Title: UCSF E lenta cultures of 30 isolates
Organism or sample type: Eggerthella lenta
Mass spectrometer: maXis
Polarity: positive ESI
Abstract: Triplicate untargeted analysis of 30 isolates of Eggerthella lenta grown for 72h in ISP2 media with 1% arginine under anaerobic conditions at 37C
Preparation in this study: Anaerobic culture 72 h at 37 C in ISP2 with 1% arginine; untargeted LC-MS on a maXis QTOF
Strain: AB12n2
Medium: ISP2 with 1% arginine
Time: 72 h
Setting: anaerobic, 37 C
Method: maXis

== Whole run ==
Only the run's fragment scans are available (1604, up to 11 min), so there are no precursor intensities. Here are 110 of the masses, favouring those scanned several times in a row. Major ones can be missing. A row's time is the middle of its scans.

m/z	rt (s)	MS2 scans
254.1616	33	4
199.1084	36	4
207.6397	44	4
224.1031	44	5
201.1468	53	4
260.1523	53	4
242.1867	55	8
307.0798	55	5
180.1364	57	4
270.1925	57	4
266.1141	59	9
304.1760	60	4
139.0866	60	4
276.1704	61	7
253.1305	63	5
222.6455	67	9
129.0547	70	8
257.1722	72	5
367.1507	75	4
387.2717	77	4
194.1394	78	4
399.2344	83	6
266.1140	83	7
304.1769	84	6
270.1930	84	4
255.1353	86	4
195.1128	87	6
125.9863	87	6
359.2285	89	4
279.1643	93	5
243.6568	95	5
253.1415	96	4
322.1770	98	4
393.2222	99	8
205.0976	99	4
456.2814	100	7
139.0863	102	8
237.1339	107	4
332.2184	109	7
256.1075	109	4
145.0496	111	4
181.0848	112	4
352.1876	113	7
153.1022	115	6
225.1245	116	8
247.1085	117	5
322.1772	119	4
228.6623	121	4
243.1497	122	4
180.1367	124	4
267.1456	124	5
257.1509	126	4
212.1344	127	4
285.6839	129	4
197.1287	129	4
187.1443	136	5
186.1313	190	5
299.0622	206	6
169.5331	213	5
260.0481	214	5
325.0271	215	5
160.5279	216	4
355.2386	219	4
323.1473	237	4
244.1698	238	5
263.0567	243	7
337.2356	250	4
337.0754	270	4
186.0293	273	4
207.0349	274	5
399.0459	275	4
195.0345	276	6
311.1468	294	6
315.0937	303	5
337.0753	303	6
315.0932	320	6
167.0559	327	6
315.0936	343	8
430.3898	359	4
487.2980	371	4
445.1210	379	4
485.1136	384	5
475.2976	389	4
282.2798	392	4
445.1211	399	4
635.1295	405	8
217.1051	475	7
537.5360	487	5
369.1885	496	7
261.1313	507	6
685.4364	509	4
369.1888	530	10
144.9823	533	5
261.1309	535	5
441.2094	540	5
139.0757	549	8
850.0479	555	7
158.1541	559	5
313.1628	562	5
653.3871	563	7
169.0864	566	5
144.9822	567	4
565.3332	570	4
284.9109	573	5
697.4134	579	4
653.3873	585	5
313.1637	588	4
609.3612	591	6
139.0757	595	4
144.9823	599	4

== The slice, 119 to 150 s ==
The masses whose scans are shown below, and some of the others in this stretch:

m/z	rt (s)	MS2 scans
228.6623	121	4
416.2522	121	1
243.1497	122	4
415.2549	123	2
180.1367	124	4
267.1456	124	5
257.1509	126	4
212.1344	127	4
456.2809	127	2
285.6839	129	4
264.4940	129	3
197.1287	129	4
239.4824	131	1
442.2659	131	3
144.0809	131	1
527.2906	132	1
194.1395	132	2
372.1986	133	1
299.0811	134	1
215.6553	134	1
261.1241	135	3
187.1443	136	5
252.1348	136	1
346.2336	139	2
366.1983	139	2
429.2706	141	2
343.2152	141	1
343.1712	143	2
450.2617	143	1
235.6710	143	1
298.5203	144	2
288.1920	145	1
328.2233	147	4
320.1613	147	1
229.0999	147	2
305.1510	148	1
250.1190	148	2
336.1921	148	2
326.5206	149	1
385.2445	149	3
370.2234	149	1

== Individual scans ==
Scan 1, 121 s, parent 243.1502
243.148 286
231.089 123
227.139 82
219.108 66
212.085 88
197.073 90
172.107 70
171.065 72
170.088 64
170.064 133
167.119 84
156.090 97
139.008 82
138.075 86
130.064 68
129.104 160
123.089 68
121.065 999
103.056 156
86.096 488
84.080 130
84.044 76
Best ion formula, uncertain: C15H19N2O+. (p = 0.81).
Annotated peaks:
243.148 = C15H19N2O+ precursor
167.119 = C9H15N2O+ (loss of C6H4)
121.065 = C8H9O+
86.096 = C5H12N+
84.044 = C4H6NO+

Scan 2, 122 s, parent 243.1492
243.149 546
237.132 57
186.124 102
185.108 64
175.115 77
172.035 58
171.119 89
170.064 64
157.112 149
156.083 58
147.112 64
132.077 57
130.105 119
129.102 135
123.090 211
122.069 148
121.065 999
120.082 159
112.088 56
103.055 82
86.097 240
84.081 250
C15H19N2O+; most likely C15H18N2O as [M+H]+. No structure assigned. (p = 0.81).
Annotated peaks:
243.149 = C15H19N2O+ precursor
185.108 = C12H13N2+ (loss of C3H6O)
129.102 = C6H13N2O+
121.065 = C8H9O+
120.082 = C8H10N+
86.097 = C5H12N+
84.081 = C5H10N+

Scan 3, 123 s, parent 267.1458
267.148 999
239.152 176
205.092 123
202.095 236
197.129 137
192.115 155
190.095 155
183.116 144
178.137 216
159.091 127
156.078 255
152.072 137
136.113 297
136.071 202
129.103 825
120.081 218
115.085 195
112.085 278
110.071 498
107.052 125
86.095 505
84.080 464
Precursor loses C2H5NO2 to 192.115. Low-mass fragments fit 152.072 C8H10NO2+, 136.113 C9H14N+, 129.103 C6H13N2O+, 120.081 C8H10N+, 110.071 C5H8N3+, 84.080 C5H10N+.

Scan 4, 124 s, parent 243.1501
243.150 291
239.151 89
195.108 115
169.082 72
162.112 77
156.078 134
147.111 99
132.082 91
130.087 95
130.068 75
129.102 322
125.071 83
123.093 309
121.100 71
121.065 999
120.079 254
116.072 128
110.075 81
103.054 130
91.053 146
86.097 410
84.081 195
Best ion formula, uncertain: C15H19N2O+. (p = 0.84).
Annotated peaks:
243.150 = C15H19N2O+ precursor
129.102 = C6H13N2O+
125.071 = C6H9N2O+
123.093 = C7H11N2+
121.065 = C8H9O+
103.054 = C8H7+
86.097 = C5H12N+
84.081 = C5H10N+

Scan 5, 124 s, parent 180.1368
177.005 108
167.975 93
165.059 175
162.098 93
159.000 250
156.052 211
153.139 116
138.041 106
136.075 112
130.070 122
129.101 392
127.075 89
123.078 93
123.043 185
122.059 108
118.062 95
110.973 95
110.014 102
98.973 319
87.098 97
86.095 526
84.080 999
Low-mass fragments fit 84.080 C5H10N+.

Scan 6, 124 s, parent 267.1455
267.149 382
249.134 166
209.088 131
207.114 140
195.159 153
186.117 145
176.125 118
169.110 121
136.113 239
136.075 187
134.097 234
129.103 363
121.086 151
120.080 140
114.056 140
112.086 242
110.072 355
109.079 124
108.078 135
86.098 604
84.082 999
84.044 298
Best ion formula, uncertain: C12H19N4O3+. This scan alone may not settle the call. (p = 0.75).
Annotated peaks:
267.149 = C12H19N4O3+ precursor
249.134 = C12H17N4O2+ (loss of H2O)
207.114 = C11H15N2O2+ (loss of CH4N2O)
136.113 = C9H14N+
136.075 = C8H10NO+
134.097 = C9H12N+
129.103 = C6H13N2O+
121.086 = C5H13O3+
114.056 = C5H8NO2+
112.086 = C5H10N3+
110.072 = C5H8N3+
86.098 = C5H12N+
84.082 = C5H10N+
84.044 = C4H6NO+

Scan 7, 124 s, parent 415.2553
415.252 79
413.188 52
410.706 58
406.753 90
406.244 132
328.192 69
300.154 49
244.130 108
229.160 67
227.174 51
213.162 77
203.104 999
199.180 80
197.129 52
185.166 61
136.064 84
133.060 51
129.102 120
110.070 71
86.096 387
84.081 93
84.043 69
Best ion formula, uncertain: C19H35N4O6+. This scan alone may not settle the call. (p = 0.80).
Annotated peaks:
415.252 = C19H35N4O6+ precursor
300.154 = C13H22N3O5+
244.130 = C10H18N3O4+
229.160 = C16H21O+
203.104 = C8H15N2O4+
197.129 = C10H17N2O2+
185.166 = C10H21N2O+
129.102 = C6H13N2O+
86.096 = C5H12N+
84.081 = C5H10N+

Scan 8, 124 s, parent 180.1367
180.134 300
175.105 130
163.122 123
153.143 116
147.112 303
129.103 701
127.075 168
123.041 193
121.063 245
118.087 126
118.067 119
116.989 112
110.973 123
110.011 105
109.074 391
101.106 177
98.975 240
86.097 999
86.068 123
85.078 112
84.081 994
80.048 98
Precursor loses C3H9N to 121.063. Low-mass fragments fit 118.087 C5H12NO2+, 86.097 C5H12N+, 84.081 C5H10N+.

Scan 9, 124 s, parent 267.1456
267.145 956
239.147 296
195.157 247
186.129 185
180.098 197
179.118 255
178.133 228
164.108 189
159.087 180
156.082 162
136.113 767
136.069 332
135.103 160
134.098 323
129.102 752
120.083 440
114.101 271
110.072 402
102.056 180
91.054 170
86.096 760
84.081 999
Best ion formula, uncertain: C12H19N4O3+. (p = 0.76).
Annotated peaks:
267.145 = C12H19N4O3+ precursor
179.118 = C10H15N2O+ (loss of C2H4N2O2)
178.133 = C10H16N3+ (loss of C2H3NO3)
164.108 = C10H14NO+
159.087 = C5H11N4O2+
136.113 = C9H14N+
129.102 = C6H13N2O+
110.072 = C5H8N3+
91.054 = C7H7+
86.096 = C5H12N+
84.081 = C5H10N+

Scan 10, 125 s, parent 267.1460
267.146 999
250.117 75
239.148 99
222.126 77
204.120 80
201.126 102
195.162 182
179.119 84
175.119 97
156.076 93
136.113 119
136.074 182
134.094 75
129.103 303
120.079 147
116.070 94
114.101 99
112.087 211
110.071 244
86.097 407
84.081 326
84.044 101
Best ion formula, uncertain: C12H19N4O3+. This scan alone may not settle the call. (p = 0.75).
Annotated peaks:
267.146 = C12H19N4O3+ precursor
222.126 = C11H16N3O2+ (loss of CH3NO)
195.162 = C10H19N4+ (loss of C2O3)
179.119 = C10H15N2O+ (loss of C2H4N2O2)
175.119 = C6H15N4O2+ (loss of C6H4O)
156.076 = C6H10N3O2+
136.113 = C9H14N+
136.074 = C6H8N4+•
129.103 = C6H13N2O+
116.070 = C5H10NO2+
112.087 = C5H10N3+
110.071 = C5H8N3+
86.097 = C5H12N+
84.081 = C5H10N+
84.044 = C4H6NO+

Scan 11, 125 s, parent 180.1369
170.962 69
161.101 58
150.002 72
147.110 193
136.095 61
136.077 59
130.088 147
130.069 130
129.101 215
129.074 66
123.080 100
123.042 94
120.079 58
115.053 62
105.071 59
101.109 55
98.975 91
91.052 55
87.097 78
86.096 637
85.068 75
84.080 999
Low-mass fragments fit 86.096 C5H12N+.

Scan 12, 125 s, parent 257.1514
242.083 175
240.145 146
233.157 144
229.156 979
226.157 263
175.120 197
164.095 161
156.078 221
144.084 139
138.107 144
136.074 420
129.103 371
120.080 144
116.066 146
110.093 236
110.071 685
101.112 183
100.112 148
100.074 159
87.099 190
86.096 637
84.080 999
Best ion formula, uncertain: C12H21N2O4+. This scan alone may not settle the call.

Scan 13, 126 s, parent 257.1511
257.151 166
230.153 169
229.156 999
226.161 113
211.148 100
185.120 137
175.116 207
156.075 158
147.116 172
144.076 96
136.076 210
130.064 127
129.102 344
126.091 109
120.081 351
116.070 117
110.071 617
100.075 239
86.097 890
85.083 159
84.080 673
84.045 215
Best ion formula, uncertain: C12H21N2O4+. This scan alone may not settle the call. (p = 0.82).
Annotated peaks:
257.151 = C12H21N2O4+ precursor
229.156 = C11H21N2O3+ (loss of CO)
136.076 = C8H10NO+
129.102 = C6H13N2O+
126.091 = C7H12NO+
120.081 = C8H10N+
116.070 = C5H10NO2+
100.075 = C5H10NO+
86.097 = C5H12N+
84.080 = C5H10N+
84.045 = C4H6NO+

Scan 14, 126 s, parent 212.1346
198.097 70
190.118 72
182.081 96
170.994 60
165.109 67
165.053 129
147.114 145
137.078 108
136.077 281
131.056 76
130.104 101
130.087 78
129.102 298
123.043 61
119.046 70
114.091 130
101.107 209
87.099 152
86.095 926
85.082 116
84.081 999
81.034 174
Low-mass fragments fit 101.107 C5H13N2+.

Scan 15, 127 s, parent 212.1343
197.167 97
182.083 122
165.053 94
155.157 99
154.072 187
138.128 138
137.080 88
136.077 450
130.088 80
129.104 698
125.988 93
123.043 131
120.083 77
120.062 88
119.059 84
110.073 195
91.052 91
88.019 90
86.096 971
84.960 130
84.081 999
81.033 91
Low-mass fragments fit 138.128 C9H16N+.

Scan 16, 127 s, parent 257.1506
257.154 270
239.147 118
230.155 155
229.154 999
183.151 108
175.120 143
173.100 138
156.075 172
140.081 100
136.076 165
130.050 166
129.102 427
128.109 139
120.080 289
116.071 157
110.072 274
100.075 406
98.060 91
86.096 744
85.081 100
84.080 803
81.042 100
Best ion formula, uncertain: C12H21N2O4+. This scan alone may not settle the call. (p = 0.82).
Annotated peaks:
229.154 = C11H21N2O3+ (loss of CO)
136.076 = C8H10NO+
130.050 = C5H8NO3+
129.102 = C6H13N2O+
116.071 = C5H10NO2+
100.075 = C5H10NO+
98.060 = C5H8NO+
86.096 = C5H12N+
84.080 = C5H10N+

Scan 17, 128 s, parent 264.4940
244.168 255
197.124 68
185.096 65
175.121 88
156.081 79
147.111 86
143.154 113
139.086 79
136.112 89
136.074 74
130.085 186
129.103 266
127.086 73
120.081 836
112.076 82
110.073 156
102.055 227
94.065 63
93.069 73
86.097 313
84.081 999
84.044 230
No confident match or formula.

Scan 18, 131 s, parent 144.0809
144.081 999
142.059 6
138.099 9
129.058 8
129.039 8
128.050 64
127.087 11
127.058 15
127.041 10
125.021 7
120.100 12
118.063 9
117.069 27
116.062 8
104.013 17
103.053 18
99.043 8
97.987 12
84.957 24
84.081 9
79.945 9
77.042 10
Composition C10H10N+; not identified further.

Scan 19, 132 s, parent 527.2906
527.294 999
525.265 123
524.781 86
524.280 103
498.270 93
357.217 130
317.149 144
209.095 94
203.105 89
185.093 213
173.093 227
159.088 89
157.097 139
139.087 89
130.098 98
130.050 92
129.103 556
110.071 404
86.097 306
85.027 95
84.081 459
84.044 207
Low-mass fragments fit 130.050 C5H8NO3+, 129.103 C6H13N2O+, 110.071 C5H8N3+, 86.097 C5H12N+, 84.081 C5H10N+, 84.044 C4H6NO+.

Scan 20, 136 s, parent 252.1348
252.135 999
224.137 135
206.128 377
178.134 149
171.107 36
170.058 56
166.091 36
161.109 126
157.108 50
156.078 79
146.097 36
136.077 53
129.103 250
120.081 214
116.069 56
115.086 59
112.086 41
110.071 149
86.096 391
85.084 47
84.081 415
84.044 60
C12H18N3O3+; most likely C12H17N3O3 as [M+H]+. No structure assigned. (p = 0.74).
Annotated peaks:
252.135 = C12H18N3O3+ precursor
206.128 = C11H16N3O+ (loss of CH2O2)
178.134 = C10H16N3+ (loss of C2H2O3)
146.097 = C10H12N+
136.077 = C8H10NO+
129.103 = C6H13N2O+
120.081 = C8H10N+
115.086 = C5H11N2O+
110.071 = C5H8N3+
86.096 = C5H12N+
84.081 = C5H10N+
84.044 = C4H6NO+

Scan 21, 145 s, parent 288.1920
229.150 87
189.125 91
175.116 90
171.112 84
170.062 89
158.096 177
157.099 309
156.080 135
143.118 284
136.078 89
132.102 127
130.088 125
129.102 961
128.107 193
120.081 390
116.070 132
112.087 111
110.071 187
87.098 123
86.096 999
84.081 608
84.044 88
C13H26N3O4+; most likely C13H25N3O4 as [M+H]+. No structure assigned. (p = 0.96).
Annotated peaks:
189.125 = C8H17N2O3+ (loss of C5H9NO)
171.112 = C8H15N2O2+
158.096 = C11H12N+
156.080 = C11H10N+
143.118 = C7H15N2O+
132.102 = C6H14NO2+
129.102 = C6H13N2O+
128.107 = C7H14NO+
120.081 = C8H10N+
116.070 = C5H10NO2+
112.087 = C5H10N3+
110.071 = C5H8N3+
86.096 = C5H12N+
84.081 = C5H10N+
84.044 = C4H6NO+
Possible structures for C13H25N3O4 [M+H]+ (probability):
Gly-Val-Ile, CCC(C)C(NC(=O)C(NC(=O)CN)C(C)C)C(=O)O, p=6%
Gly-Val-Leu, CC(C)CC(NC(=O)C(NC(=O)CN)C(C)C)C(=O)O, p=4%
something else, p=90%

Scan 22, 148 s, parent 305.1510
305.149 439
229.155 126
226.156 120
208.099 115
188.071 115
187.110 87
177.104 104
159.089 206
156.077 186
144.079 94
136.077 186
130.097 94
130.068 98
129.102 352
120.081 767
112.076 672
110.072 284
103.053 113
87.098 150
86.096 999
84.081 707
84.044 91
Best ion formula, uncertain: C16H21N2O4+. This ion alone may not settle the call. (p = 0.81).
Annotated peaks:
305.149 = C16H21N2O4+ precursor
208.099 = C14H12N2+•
188.071 = C11H10NO2+
136.077 = C8H10NO+
129.102 = C6H13N2O+
120.081 = C8H10N+
112.076 = C6H10NO+
86.096 = C5H12N+
84.081 = C5H10N+
84.044 = C4H6NO+

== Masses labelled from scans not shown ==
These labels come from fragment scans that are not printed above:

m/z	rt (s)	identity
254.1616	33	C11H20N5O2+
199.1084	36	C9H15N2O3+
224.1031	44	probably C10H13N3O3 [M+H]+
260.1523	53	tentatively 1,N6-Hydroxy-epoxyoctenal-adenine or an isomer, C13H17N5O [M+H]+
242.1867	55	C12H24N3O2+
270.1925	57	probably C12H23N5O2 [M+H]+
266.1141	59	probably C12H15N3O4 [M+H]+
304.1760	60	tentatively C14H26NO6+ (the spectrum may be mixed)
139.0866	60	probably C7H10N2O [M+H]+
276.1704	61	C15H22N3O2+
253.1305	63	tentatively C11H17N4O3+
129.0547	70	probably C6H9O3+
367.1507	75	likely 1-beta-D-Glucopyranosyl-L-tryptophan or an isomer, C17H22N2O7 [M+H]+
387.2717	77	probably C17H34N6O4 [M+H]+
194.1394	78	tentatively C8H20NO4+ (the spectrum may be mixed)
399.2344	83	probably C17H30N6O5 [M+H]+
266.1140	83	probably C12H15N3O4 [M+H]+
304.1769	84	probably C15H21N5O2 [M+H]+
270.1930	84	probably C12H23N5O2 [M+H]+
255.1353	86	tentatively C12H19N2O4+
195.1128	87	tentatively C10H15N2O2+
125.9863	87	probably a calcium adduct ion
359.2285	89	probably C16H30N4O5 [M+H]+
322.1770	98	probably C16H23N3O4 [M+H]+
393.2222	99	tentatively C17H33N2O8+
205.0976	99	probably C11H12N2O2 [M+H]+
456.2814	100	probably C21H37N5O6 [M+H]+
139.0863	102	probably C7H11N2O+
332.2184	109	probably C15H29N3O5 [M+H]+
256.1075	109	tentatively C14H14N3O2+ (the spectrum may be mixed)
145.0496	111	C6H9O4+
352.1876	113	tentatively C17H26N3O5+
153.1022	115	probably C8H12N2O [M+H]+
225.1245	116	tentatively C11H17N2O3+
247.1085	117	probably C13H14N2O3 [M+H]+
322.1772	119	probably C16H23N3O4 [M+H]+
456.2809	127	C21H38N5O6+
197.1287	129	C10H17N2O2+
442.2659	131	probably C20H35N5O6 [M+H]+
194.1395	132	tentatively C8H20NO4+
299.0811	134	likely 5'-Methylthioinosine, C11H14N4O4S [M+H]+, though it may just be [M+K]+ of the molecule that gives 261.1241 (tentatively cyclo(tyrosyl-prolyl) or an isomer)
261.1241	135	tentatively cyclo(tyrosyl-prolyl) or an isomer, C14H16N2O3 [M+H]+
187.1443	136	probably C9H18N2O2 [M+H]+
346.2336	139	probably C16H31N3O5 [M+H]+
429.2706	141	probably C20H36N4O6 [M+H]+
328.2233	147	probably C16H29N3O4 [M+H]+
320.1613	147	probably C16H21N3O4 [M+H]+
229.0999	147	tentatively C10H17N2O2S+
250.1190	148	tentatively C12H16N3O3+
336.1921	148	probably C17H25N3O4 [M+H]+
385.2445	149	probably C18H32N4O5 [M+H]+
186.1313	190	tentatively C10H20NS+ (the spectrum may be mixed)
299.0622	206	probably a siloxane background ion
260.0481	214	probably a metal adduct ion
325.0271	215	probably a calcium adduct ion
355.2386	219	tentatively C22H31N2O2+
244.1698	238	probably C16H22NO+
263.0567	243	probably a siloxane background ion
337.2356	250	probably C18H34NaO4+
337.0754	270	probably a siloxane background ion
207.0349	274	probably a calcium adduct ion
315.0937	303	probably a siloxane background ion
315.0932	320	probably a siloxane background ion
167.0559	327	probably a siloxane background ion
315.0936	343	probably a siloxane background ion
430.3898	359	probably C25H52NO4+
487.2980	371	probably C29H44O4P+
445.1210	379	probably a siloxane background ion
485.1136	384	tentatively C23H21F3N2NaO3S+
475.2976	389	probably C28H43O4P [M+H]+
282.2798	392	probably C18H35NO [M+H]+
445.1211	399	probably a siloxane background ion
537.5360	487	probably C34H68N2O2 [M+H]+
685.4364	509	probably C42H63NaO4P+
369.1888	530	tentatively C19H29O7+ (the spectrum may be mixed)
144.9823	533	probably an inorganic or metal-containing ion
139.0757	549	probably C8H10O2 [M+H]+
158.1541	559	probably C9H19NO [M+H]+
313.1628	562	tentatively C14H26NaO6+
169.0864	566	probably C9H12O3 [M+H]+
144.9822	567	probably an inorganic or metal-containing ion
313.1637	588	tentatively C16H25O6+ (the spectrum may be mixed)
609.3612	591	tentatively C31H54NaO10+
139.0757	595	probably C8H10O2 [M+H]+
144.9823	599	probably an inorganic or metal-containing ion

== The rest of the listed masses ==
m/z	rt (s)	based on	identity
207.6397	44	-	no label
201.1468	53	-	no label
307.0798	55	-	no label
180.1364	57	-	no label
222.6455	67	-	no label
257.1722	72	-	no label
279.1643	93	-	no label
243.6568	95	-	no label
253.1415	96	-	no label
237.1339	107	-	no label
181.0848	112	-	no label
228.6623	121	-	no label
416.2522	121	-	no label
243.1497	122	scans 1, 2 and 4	probably C15H18N2O [M+H]+
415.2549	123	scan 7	tentatively C19H35N4O6+
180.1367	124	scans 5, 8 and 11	no label
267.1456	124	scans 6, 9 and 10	tentatively C12H19N4O3+
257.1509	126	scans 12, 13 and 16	tentatively C12H21N2O4+
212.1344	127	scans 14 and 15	no label
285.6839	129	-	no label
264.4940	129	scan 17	no label
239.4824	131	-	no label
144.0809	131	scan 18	probably C10H10N+
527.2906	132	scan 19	no label
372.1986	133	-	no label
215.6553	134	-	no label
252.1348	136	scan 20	probably C12H17N3O3 [M+H]+
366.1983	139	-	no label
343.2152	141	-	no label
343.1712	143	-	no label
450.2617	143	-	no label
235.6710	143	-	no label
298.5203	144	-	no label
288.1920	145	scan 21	probably C13H25N3O4 [M+H]+
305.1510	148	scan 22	tentatively C16H21N2O4+
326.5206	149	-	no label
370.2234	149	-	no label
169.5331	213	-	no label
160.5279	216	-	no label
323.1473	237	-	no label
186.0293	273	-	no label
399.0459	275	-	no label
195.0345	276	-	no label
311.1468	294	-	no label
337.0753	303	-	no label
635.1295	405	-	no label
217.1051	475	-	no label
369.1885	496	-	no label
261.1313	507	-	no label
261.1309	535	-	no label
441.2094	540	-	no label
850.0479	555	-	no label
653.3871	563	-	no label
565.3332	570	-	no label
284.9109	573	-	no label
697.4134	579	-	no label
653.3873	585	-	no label